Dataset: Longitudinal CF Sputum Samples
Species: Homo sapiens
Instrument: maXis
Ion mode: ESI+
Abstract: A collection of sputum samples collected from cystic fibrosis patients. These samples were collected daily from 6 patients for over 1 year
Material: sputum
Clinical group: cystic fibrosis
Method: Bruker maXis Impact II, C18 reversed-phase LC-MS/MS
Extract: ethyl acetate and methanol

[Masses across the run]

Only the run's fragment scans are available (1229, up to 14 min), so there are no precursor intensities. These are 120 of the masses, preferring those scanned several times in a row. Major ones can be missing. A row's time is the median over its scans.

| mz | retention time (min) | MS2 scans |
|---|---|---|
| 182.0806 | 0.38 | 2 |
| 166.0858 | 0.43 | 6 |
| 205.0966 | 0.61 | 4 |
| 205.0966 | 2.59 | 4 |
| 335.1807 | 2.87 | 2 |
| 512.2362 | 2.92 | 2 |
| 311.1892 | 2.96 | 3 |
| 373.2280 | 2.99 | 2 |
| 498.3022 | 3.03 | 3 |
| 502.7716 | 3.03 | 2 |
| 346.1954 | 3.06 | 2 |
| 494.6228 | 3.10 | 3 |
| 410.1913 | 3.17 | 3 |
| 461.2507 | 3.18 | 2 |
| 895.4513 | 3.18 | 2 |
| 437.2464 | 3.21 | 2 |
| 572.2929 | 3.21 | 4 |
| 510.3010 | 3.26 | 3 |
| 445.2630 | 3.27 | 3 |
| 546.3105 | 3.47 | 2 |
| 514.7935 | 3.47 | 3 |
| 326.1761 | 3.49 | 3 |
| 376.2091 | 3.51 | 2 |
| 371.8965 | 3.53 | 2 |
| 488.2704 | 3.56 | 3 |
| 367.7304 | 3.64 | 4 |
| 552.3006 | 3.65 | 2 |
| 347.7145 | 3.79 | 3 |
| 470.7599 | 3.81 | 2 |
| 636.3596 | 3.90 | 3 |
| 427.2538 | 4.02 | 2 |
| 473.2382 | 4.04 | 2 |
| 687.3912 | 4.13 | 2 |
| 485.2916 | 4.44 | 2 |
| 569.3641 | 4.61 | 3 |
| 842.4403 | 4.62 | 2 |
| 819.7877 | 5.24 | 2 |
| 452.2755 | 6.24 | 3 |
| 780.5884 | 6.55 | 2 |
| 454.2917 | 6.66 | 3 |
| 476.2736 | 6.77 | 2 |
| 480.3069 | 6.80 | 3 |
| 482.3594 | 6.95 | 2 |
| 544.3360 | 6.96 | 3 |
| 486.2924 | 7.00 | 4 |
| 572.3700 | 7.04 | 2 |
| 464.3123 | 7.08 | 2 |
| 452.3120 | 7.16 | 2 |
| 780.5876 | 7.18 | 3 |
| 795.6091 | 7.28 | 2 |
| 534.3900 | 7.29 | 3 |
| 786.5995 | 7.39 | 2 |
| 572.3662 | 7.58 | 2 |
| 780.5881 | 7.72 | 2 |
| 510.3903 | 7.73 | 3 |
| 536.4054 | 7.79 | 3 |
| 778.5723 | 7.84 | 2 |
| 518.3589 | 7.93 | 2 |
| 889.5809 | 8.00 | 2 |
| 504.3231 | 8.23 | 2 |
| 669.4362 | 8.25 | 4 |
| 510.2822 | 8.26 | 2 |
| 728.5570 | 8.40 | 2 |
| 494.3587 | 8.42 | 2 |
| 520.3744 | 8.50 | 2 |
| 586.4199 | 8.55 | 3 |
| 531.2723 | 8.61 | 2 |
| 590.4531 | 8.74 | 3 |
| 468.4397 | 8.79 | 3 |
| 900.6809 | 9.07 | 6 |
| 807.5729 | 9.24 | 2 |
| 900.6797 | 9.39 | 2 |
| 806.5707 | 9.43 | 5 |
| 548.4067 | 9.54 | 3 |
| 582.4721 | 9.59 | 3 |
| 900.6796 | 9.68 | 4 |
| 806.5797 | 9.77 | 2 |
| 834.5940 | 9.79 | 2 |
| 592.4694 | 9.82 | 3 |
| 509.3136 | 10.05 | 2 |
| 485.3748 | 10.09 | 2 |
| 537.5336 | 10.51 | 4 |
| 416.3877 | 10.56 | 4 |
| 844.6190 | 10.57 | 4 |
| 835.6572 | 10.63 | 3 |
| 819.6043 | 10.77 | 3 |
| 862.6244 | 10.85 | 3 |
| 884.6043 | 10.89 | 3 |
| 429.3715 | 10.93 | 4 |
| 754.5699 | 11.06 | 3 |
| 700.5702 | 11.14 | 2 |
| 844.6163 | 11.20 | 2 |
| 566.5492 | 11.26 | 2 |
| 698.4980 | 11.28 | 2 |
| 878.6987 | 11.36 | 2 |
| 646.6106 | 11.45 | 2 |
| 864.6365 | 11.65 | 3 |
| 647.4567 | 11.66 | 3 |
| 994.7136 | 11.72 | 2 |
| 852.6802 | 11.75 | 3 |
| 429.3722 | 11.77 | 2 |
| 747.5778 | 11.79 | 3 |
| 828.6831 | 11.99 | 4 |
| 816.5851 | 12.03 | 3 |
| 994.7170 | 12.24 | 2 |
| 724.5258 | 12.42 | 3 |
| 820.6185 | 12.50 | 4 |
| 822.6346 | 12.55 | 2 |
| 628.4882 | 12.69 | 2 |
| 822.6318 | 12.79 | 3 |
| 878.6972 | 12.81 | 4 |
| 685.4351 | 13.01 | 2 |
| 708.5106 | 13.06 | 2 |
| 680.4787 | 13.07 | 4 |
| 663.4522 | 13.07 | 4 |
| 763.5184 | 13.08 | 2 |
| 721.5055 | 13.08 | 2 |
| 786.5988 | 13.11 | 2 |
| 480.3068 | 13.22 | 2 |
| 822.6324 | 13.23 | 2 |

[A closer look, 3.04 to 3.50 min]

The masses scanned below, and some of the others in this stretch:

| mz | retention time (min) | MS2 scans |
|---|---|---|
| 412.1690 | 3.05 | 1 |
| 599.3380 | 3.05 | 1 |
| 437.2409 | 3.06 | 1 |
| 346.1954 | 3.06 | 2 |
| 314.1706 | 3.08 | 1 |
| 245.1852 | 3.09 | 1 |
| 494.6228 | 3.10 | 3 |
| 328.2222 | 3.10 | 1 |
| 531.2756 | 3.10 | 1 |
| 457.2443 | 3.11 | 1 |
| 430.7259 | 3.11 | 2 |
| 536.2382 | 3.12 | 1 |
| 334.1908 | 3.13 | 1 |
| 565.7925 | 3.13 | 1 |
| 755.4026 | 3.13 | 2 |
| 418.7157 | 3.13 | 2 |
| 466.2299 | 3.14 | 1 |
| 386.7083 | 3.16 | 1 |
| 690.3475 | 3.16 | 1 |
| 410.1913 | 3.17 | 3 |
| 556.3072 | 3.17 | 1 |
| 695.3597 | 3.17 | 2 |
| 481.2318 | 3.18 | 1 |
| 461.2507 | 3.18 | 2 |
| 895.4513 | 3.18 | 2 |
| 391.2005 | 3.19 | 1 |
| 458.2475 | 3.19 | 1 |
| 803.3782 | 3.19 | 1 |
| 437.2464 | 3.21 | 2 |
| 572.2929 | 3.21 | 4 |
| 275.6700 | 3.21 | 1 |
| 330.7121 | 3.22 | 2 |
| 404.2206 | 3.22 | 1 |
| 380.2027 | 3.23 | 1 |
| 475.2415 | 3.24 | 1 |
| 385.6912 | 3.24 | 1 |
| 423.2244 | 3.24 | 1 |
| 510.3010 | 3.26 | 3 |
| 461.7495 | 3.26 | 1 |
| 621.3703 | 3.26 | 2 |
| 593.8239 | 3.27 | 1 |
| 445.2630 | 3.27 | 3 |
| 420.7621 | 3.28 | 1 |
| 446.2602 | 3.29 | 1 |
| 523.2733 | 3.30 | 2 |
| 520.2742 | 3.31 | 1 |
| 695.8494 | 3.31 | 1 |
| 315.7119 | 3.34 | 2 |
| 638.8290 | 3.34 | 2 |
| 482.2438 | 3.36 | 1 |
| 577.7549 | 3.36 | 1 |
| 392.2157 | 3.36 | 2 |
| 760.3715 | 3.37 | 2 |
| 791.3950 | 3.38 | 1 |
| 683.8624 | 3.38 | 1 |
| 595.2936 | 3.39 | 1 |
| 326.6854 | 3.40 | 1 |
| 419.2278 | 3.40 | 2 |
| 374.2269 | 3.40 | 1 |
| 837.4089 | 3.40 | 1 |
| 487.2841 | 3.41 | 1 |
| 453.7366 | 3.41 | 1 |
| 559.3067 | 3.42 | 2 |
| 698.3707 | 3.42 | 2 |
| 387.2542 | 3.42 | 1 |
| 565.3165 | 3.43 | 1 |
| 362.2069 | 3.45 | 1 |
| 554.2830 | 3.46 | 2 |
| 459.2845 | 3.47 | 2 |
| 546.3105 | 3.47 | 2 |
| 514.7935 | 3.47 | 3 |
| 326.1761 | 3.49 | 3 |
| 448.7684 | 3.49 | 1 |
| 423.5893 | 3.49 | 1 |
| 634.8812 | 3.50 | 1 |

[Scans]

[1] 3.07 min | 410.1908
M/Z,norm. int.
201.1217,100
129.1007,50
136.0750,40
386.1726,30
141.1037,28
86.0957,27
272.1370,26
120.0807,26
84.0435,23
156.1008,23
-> Tentative composition C19H28N3O7+.

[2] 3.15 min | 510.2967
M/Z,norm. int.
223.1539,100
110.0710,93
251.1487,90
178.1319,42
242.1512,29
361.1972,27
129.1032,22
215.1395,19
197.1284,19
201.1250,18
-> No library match. Formula: undetermined. Fragments with one fitting formula: 110.0710 C5H8N3+. Possible markers: 110.0710 (histidine immonium).

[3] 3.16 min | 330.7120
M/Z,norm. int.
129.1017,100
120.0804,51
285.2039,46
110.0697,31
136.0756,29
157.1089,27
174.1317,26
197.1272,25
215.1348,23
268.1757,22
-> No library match. Formula: undetermined. Fragments with one fitting formula: 129.1017 C6H13N2O+, 120.0804 C8H10N+. Possible markers: 120.0804 (phenylalanine immonium).

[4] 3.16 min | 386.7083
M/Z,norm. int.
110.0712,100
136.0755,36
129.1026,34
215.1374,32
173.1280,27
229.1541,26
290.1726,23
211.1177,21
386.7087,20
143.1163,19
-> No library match. Formula: undetermined. Fragments with one fitting formula: 173.1280 C8H17N2O2+, 136.0755 C8H10NO+, 110.0712 C5H8N3+. Possible markers: 136.0755 (tyrosine immonium), 110.0712 (histidine immonium).

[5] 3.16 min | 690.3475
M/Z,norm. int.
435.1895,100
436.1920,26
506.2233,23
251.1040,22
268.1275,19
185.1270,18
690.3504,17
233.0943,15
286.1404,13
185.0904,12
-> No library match. Formula: undetermined.

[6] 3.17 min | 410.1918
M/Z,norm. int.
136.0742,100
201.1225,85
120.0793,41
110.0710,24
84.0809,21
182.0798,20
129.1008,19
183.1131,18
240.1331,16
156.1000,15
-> Tentative composition C19H28N3O7+.
Peaks: 84.0809 C5H10N+ | 110.0710 C5H8N3+ | 182.0798 C9H12NO3+ | 183.1131 C9H15N2O2+ | 201.1225 C9H17N2O3+ | 240.1331 C11H18N3O3+ loss of C8H10O4

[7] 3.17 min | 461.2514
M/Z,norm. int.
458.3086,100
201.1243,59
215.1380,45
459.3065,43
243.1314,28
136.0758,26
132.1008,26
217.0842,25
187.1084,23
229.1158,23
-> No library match. Formula: undetermined. Fragments with one fitting formula: 136.0758 C8H10NO+. Possible markers: 136.0758 (tyrosine immonium).

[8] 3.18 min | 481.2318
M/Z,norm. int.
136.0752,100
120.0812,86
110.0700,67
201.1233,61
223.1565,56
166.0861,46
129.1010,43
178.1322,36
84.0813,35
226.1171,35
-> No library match. Formula: undetermined. Fragments with one fitting formula: 166.0861 C9H12NO2+, 136.0752 C8H10NO+. Possible markers: 136.0752 (tyrosine immonium).

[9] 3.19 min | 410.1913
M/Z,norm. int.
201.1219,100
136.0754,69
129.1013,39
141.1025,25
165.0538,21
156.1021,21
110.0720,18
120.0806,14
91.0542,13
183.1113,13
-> Likely formula C19H27N3O7 ([M+H]+, ion C19H28N3O7+).
Peaks: 91.0542 C7H7+ | 120.0806 C8H10N+ | 129.1013 C6H13N2O+ | 136.0754 C8H10NO+ | 141.1025 C7H13N2O+ | 156.1021 C8H14NO2+ | 165.0538 C9H9O3+ | 183.1113 C9H15N2O2+ | 201.1219 C9H17N2O3+

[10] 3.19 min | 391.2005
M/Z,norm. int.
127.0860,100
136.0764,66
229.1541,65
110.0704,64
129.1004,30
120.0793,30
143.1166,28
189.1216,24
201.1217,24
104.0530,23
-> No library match. Formula: undetermined. Fragments with one fitting formula: 127.0860 C6H11N2O+, 110.0704 C5H8N3+. Possible markers: 110.0704 (histidine immonium).

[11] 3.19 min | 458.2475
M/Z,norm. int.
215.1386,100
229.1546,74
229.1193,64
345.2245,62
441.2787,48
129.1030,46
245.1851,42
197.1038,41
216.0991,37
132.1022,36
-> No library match. Formula: undetermined.

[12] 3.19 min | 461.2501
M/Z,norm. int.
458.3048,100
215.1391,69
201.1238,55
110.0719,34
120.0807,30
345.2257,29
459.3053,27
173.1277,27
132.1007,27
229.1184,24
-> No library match. Formula: undetermined. Fragments with one fitting formula: 173.1277 C8H17N2O2+, 120.0807 C8H10N+. Possible markers: 120.0807 (phenylalanine immonium).

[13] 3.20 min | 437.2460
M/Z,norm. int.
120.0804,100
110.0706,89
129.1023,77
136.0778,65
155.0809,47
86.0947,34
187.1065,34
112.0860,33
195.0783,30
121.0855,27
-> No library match. Formula: undetermined. Fragments with one fitting formula: 155.0809 C7H11N2O2+, 129.1023 C6H13N2O+, 120.0804 C8H10N+, 110.0706 C5H8N3+. Possible markers: 120.0804 (phenylalanine immonium), 110.0706 (histidine immonium).

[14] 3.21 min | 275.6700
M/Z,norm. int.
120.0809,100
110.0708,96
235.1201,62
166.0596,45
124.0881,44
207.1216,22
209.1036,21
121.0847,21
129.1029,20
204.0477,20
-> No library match. Formula: undetermined.

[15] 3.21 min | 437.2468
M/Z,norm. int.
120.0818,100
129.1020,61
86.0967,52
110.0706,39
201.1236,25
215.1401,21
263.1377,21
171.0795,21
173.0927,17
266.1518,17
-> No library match. Formula: undetermined. Fragments with one fitting formula: 171.0795 C12H11O+, 129.1020 C6H13N2O+, 110.0706 C5H8N3+, 86.0967 C5H12N+. Possible markers: 110.0706 (histidine immonium), 86.0967 (leucine or isoleucine immonium).

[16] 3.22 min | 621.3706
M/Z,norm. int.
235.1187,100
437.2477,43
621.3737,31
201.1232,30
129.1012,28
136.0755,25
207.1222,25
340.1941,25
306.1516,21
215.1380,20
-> Likely formula C29H48N8O7 ([M+H]+, ion C29H49N8O7+). A better scan would help confirm this.
Peaks: 129.1012 C6H13N2O+ | 136.0755 C8H10NO+ | 201.1232 C9H17N2O3+ | 207.1222 C9H19O5+ | 215.1380 C10H19N2O3+ | 235.1187 C11H15N4O2+ | 306.1516 C9H20N7O5+ | 621.3737 precursor

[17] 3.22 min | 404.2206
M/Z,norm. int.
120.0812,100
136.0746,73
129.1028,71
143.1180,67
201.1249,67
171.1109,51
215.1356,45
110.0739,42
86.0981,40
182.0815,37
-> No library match. Formula: undetermined.

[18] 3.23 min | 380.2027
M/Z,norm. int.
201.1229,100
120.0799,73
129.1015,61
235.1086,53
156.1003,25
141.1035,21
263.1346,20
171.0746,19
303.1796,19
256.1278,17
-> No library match. Formula: undetermined. Fragments with one fitting formula: 129.1015 C6H13N2O+, 120.0799 C8H10N+. Possible markers: 120.0799 (phenylalanine immonium).

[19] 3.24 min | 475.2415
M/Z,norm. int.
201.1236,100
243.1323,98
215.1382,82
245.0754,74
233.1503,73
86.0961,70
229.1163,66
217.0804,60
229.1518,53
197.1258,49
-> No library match. Formula: undetermined. Fragments with one fitting formula: 86.0961 C5H12N+. Possible markers: 86.0961 (leucine or isoleucine immonium).

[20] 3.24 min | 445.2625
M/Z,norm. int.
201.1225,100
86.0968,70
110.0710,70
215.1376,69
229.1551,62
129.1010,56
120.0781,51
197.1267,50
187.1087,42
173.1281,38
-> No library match. Formula: undetermined. Fragments with one fitting formula: 173.1281 C8H17N2O2+, 110.0710 C5H8N3+. Possible markers: 110.0710 (histidine immonium).

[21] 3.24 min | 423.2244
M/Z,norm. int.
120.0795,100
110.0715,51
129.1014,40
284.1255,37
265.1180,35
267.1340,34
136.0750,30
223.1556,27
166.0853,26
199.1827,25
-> Tentative composition C20H31N4O6+. A better scan would help confirm this.
Peaks: 110.0715 C5H8N3+ | 120.0795 C8H10N+ | 129.1014 C6H13N2O+ | 136.0750 C8H10NO+ | 166.0853 C9H12NO2+ | 265.1180 C13H17N2O4+ loss of C7H14N2O2 | 267.1340 C13H19N2O4+ loss of C7H12N2O2 | 284.1255 C14H20O6+•

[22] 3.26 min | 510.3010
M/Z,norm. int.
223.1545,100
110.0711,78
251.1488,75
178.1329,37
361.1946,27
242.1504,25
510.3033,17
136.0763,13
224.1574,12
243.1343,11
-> Likely formula C23H39N7O6 ([M+H]+, ion C23H40N7O6+).
Peaks: 110.0711 C5H8N3+ | 178.1329 C10H16N3+ | 223.1545 C11H19N4O+ | 243.1343 C12H15N6+ | 361.1946 C14H27N5O6+• | 510.3033 precursor

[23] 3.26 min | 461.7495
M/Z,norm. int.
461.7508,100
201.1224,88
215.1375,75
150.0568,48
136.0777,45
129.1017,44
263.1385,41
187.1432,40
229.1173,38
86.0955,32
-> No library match. Formula: undetermined. Fragments with one fitting formula: 129.1017 C6H13N2O+.

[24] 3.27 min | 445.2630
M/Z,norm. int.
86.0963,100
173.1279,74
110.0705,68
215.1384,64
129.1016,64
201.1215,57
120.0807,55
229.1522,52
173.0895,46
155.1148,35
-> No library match. Formula: undetermined. Fragments with one fitting formula: 173.1279 C8H17N2O2+, 129.1016 C6H13N2O+, 120.0807 C8H10N+, 110.0705 C5H8N3+, 86.0963 C5H12N+. Possible markers: 120.0807 (phenylalanine immonium), 110.0705 (histidine immonium).

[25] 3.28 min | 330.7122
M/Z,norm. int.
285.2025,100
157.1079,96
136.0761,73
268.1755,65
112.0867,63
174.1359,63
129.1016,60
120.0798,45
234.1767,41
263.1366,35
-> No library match. Formula: undetermined. Fragments with one fitting formula: 129.1016 C6H13N2O+, 112.0867 C5H10N3+.

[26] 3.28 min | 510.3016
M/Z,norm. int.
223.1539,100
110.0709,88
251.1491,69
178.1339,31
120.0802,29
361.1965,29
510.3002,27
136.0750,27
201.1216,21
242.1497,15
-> Likely formula C23H39N7O6 ([M+H]+, ion C23H40N7O6+).
Peaks: 110.0709 C5H8N3+ | 120.0802 C8H10N+ | 136.0750 C8H10NO+ | 178.1339 C10H16N3+ | 242.1497 C11H20N3O3+ | 361.1965 C17H25N6O3+ loss of C6H15NO3 | 510.3002 precursor

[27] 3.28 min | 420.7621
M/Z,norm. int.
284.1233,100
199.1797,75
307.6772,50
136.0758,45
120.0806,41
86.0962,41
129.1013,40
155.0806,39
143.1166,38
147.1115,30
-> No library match. Formula: undetermined. Fragments with one fitting formula: 155.0806 C7H11N2O2+, 136.0758 C8H10NO+, 120.0806 C8H10N+, 86.0962 C5H12N+. Possible markers: 136.0758 (tyrosine immonium), 120.0806 (phenylalanine immonium), 86.0962 (leucine or isoleucine immonium).

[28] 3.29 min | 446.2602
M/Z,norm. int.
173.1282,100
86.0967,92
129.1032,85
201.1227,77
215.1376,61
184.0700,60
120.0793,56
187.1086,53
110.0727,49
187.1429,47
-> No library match. Formula: undetermined. Fragments with one fitting formula: 173.1282 C8H17N2O2+, 86.0967 C5H12N+. Possible markers: 86.0967 (leucine or isoleucine immonium).

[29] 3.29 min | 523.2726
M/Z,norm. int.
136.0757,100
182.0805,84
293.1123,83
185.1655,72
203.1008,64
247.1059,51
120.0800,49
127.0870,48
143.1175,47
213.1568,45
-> Likely formula C25H38N4O8 ([M+H]+, ion C25H39N4O8+).
Peaks: 120.0800 C8H10N+ | 127.0870 C6H11N2O+ | 136.0757 C8H10NO+ | 143.1175 C7H15N2O+ | 182.0805 C9H12NO3+ | 293.1123 C14H17N2O5+

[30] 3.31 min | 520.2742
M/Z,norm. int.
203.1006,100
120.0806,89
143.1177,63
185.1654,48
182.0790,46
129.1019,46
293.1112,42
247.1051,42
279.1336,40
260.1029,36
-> Tentative composition C25H38N5O7+. A better scan would help confirm this.
Peaks: 120.0806 C8H10N+ | 129.1019 C6H13N2O+ | 143.1177 C7H15N2O+ | 182.0790 C7H10N4O2+• | 260.1029 C13H14N3O3+ | 279.1336 C14H19N2O4+ | 293.1112 C12H15N5O4+•

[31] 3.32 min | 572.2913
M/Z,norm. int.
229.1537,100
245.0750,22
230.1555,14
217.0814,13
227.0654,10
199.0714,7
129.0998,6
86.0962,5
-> The ion is C25H42N5O10+.
Peaks: 86.0962 C5H12N+ | 199.0714 C8H11N2O4+ | 217.0814 C8H13N2O5+ | 227.0654 C9H11N2O5+ | 229.1537 C11H21N2O3+ | 245.0750 C7H11N5O5+•

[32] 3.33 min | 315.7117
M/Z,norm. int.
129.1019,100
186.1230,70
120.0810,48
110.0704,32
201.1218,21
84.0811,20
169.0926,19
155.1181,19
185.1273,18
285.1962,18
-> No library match. Formula: undetermined. Fragments with one fitting formula: 110.0704 C5H8N3+, 84.0811 C5H10N+. Possible markers: 110.0704 (histidine immonium), 84.0811 (lysine or pipecolate immonium).

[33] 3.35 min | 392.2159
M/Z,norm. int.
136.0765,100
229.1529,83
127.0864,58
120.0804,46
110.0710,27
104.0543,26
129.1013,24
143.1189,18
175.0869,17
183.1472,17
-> Tentative composition C20H30N3O5+. A better scan would help confirm this.

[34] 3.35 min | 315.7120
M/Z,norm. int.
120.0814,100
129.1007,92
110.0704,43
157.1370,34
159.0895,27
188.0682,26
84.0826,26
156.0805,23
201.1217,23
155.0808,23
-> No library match. Formula: undetermined.

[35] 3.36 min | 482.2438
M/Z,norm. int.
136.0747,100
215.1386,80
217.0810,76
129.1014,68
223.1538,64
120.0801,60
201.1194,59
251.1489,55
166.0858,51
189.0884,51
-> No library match. Formula: undetermined. Fragments with one fitting formula: 166.0858 C9H12NO2+, 129.1014 C6H13N2O+, 120.0801 C8H10N+. Possible markers: 120.0801 (phenylalanine immonium).

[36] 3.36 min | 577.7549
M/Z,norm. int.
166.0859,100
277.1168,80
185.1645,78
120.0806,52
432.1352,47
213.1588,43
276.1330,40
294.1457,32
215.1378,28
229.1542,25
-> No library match. Formula: undetermined. Fragments with one fitting formula: 166.0859 C9H12NO2+, 120.0806 C8H10N+. Possible markers: 120.0806 (phenylalanine immonium).

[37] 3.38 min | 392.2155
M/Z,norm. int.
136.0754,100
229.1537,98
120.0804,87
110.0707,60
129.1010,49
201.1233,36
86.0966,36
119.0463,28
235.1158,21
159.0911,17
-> Tentative composition C20H30N3O5+. A better scan would help confirm this.
Peaks: 86.0966 C5H12N+ | 110.0707 C5H8N3+ | 120.0804 C8H10N+ | 129.1010 C6H13N2O+ | 136.0754 C8H10NO+ | 159.0911 C10H11N2+ | 201.1233 C9H17N2O3+ loss of C11H13NO2 | 229.1537 C11H21N2O3+ loss of C9H9NO2

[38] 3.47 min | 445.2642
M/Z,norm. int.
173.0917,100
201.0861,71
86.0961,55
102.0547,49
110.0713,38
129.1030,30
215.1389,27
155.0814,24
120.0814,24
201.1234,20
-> Likely formula C20H36N4O7 ([M+H]+, ion C20H37N4O7+).
Peaks: 86.0961 C5H12N+ | 102.0547 C4H8NO2+ | 110.0713 C5H8N3+ | 120.0814 C8H10N+ | 155.0814 C7H11N2O2+ | 173.0917 C7H13N2O3+ | 201.0861 C8H13N2O4+ | 201.1234 C9H17N2O3+ | 215.1389 C10H19N2O3+

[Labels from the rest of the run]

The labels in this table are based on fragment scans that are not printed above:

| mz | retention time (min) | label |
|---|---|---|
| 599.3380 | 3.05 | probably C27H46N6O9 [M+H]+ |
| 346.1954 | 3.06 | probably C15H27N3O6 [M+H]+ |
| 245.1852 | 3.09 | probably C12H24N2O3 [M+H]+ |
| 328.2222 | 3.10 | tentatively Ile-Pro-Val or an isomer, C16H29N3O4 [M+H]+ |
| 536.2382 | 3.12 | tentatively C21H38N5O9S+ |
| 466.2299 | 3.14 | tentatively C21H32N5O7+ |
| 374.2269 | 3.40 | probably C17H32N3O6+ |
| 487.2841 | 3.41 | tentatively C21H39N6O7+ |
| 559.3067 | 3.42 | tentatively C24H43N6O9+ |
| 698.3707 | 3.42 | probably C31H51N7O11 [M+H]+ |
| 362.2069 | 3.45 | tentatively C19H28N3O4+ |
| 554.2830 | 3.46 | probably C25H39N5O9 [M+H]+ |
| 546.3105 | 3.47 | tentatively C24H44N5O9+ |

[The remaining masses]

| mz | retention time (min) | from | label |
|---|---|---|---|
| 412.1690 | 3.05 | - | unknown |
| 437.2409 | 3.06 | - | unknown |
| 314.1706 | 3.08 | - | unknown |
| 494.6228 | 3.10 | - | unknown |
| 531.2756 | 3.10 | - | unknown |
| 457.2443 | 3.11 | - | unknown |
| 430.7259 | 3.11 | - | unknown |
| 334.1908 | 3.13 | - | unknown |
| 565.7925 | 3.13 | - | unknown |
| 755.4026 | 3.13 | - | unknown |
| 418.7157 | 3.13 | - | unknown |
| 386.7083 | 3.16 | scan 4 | unknown |
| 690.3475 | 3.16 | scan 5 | unknown |
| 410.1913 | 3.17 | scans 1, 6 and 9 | probably C19H27N3O7 [M+H]+ |
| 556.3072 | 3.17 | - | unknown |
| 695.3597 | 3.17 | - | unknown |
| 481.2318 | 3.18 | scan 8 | unknown |
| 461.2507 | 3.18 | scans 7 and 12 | unknown |
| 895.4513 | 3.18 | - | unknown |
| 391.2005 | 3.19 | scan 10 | unknown |
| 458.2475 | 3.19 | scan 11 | unknown |
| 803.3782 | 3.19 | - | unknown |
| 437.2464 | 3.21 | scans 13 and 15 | unknown |
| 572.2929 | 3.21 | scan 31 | C25H42N5O10+ |
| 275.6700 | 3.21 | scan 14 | unknown |
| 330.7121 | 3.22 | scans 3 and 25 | unknown |
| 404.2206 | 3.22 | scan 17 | unknown |
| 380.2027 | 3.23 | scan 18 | unknown |
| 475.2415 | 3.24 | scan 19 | unknown |
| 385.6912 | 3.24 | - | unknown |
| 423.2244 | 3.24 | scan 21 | tentatively C20H31N4O6+ |
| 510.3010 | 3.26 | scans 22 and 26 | probably C23H39N7O6 [M+H]+ |
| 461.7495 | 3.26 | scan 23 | unknown |
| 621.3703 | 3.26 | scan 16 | probably C29H48N8O7 [M+H]+ |
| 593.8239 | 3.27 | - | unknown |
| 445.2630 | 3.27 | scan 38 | probably C20H36N4O7 [M+H]+ |
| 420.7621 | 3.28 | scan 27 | unknown |
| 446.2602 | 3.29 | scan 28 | unknown |
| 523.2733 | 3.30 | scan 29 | probably C25H38N4O8 [M+H]+ |
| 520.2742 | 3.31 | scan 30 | tentatively C25H38N5O7+ |
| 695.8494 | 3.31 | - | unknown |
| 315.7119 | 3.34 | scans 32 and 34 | unknown |
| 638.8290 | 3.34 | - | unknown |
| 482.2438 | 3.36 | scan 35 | unknown |
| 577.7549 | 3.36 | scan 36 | unknown |
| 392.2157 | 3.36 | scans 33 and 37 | tentatively C20H30N3O5+ |
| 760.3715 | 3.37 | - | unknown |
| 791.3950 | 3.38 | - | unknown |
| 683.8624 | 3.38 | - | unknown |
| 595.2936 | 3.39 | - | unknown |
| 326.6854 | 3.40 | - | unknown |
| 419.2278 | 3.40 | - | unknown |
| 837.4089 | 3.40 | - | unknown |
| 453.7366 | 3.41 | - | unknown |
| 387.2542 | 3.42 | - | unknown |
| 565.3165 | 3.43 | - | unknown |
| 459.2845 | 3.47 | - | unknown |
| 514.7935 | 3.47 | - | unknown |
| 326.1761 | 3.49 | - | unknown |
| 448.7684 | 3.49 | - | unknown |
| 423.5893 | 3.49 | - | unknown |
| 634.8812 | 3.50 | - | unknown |